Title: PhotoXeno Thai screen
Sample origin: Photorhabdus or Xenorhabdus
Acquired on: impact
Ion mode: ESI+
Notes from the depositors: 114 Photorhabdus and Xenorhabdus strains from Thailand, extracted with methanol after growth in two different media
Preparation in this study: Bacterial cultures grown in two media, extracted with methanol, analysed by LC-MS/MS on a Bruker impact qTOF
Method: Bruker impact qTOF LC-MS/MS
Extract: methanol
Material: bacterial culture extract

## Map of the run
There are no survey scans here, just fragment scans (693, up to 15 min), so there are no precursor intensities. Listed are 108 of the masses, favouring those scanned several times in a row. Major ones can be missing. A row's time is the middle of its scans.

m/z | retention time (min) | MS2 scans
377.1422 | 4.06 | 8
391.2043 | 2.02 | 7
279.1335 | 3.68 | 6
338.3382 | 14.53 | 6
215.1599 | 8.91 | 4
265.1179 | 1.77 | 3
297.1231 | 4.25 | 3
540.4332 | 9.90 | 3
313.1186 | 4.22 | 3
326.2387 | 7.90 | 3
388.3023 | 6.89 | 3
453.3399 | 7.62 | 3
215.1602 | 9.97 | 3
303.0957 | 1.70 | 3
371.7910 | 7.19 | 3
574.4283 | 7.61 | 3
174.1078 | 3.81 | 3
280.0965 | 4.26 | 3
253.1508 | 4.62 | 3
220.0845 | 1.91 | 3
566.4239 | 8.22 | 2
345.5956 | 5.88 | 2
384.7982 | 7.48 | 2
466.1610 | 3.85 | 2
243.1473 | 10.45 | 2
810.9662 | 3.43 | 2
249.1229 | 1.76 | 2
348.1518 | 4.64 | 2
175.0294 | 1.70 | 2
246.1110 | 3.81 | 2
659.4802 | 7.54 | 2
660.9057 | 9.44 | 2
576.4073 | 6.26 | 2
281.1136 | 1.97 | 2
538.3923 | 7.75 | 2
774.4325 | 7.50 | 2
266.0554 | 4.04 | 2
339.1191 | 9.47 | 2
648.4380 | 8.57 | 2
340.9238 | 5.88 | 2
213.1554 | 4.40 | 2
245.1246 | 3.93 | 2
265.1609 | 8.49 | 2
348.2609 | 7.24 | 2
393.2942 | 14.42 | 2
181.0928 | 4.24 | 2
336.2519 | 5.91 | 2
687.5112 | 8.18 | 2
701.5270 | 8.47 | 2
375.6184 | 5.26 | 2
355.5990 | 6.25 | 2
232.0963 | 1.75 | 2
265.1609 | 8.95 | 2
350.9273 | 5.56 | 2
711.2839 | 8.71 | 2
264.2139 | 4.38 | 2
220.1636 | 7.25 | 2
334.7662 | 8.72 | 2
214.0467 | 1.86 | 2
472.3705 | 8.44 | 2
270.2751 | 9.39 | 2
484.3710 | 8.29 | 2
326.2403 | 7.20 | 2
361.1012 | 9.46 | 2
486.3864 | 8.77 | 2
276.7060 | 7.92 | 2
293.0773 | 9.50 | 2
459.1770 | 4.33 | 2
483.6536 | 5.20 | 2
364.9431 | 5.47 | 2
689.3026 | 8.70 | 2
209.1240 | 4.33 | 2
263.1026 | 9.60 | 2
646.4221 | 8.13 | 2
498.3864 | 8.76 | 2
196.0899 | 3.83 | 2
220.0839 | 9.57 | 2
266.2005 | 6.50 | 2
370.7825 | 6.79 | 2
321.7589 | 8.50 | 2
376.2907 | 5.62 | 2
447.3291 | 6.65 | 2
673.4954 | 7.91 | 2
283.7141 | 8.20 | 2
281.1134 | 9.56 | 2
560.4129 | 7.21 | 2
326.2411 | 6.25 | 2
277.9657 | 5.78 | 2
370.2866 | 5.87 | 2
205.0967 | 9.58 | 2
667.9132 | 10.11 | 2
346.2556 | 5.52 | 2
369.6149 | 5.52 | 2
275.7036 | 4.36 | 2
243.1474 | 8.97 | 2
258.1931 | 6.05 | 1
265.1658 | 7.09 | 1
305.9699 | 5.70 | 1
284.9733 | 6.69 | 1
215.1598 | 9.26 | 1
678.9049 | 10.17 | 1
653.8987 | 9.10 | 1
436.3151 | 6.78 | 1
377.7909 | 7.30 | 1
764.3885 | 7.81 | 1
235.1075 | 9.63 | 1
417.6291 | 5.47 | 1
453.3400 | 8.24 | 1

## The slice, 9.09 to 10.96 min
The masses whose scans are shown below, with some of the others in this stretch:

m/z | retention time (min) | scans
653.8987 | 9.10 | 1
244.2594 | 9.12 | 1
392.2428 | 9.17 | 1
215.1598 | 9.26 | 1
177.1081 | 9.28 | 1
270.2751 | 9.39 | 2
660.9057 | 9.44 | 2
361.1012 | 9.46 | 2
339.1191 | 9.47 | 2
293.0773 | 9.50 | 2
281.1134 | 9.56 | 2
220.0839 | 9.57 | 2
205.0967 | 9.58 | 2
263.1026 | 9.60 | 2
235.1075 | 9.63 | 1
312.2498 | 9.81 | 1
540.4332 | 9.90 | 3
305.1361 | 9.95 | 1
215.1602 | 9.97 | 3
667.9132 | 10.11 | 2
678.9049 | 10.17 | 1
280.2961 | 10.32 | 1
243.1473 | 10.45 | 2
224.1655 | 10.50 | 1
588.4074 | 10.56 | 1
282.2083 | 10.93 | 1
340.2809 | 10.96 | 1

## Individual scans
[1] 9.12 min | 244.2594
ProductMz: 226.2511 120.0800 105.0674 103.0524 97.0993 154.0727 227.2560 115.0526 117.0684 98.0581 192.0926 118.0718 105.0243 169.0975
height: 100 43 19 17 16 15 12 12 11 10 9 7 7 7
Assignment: Best ion formula, uncertain: C15H34NO+. A better scan would help confirm this.

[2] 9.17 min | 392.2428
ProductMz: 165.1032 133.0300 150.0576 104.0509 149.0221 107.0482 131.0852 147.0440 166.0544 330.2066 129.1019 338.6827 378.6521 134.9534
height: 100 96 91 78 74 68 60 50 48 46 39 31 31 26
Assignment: C19H38NO5S+; most likely C19H37NO5S as [M+H]+. No structure assigned. Estimated probability 0.90. Class: Carboxylic acids and derivatives. A better scan would help confirm this.
Ranked candidates for C19H37NO5S [M+H]+: CCCCCCCCCCCC(O)CC(=O)NC(CCS(C)=O)C(=O)O (in silico) 17%; something else 83%
Annotated peaks: 104.0509 C4H10NS+; 107.0482 C7H7O+; 131.0852 C10H11+; 133.0300 C5H9O2S+; 147.0440 C9H7O2+; 149.0221 C8H5O3+; 150.0576 C5H12NO2S+; 330.2066 C17H32NO3S+

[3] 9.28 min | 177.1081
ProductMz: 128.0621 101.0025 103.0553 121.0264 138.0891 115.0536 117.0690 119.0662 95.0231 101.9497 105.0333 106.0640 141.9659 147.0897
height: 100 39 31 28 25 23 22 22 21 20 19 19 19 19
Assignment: No confident formula. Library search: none.

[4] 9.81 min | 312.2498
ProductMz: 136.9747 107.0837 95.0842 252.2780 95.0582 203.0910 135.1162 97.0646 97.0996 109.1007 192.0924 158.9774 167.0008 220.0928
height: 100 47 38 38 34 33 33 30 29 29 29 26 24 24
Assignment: Best ion formula, uncertain: C18H34NO3+. A better scan would help confirm this. Some main peaks are unassigned, so the spectrum may be mixed.

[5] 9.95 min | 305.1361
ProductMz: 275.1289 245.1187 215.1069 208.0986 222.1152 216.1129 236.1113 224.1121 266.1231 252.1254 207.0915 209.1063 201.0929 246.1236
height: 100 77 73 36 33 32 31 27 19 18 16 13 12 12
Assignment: Probably not a sample metabolite as such: calcium adduct ion, CaC12H24N3O2Na+. Estimated probability 0.64.

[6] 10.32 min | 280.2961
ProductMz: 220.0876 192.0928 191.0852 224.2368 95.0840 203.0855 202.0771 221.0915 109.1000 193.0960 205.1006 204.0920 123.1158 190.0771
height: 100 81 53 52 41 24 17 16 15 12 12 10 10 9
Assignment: Composition C19H38N+; not identified further. A better scan would help confirm this. Some main peaks are unassigned, so the spectrum may be mixed.

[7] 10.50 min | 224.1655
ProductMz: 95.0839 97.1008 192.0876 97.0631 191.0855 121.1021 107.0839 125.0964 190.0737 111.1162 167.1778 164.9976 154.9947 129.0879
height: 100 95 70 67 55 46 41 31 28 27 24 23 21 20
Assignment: Best ion formula, uncertain: C13H22NO2+. A better scan would help confirm this. Some main peaks are unassigned, so the spectrum may be mixed.

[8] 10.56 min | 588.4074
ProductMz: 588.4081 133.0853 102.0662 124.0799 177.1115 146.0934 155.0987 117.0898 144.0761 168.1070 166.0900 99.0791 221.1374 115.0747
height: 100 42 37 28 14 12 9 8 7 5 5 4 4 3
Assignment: [M+Na]+ of C30H55N5O5; a weak lead is Viscumamide, CCC(C)C1NC(=O)C(CC(C)C)NC(=O)C(C(C)CC)NC(=O)C(CC(C)C)NC(=O)C(CC(C)C)NC1=O or something close to it. Estimated probability 0.50. Class: Carboxylic acids and derivatives. This ion alone may not settle the call.
Annotated peaks: 99.0791 C6H11O+; 102.0662 C3H8N3O+; 115.0747 C6H11O2+; 117.0898 C6H13O2+; 588.4081 C30H55N5NaO5+ precursor

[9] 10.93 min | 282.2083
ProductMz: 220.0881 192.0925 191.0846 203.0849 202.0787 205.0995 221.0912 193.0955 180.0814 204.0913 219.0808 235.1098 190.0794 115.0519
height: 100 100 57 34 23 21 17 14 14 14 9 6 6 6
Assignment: Probably not a sample metabolite as such: calcium adduct ion, CaC15H32NO+. Estimated probability 0.62.

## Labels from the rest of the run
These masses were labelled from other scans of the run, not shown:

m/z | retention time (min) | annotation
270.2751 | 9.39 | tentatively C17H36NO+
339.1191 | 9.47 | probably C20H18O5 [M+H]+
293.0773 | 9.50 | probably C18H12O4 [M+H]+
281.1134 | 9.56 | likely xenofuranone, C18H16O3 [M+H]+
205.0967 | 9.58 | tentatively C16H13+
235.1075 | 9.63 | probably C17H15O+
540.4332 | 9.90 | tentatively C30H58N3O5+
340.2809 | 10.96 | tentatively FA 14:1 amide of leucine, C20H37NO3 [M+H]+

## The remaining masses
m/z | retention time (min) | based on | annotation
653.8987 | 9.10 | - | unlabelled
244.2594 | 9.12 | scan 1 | tentatively C15H34NO+
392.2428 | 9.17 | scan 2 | probably C19H37NO5S [M+H]+
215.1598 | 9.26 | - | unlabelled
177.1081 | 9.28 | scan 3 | unlabelled
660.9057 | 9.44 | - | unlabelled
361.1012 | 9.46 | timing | probably [M+Na]+ of the molecule that gives 339.1191 (C20H18O5)
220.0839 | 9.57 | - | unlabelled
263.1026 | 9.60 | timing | probably [M+H-H2O]+ of the molecule that gives 281.1134 (likely xenofuranone)
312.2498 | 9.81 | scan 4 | tentatively C18H34NO3+ (the spectrum may be mixed)
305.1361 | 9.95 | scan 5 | probably a calcium adduct ion
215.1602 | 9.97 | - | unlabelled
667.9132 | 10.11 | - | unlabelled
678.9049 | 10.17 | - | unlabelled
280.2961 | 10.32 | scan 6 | probably C19H38N+ (the spectrum may be mixed)
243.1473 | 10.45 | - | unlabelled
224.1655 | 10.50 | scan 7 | tentatively C13H22NO2+ (the spectrum may be mixed)
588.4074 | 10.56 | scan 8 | tentatively Viscumamide or an isomer, C30H55N5O5 [M+Na]+
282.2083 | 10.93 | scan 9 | probably a calcium adduct ion

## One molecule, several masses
- At 9.47 min, 2 masses probably come from one molecule, C20H18O5: 339.1191 [M+H]+ and 361.1012 [M+Na]+.
- At 9.56 min, 2 masses probably come from one molecule, likely xenofuranone (C18H16O3): 281.1134 [M+H]+ and 263.1026 [M+H-H2O]+.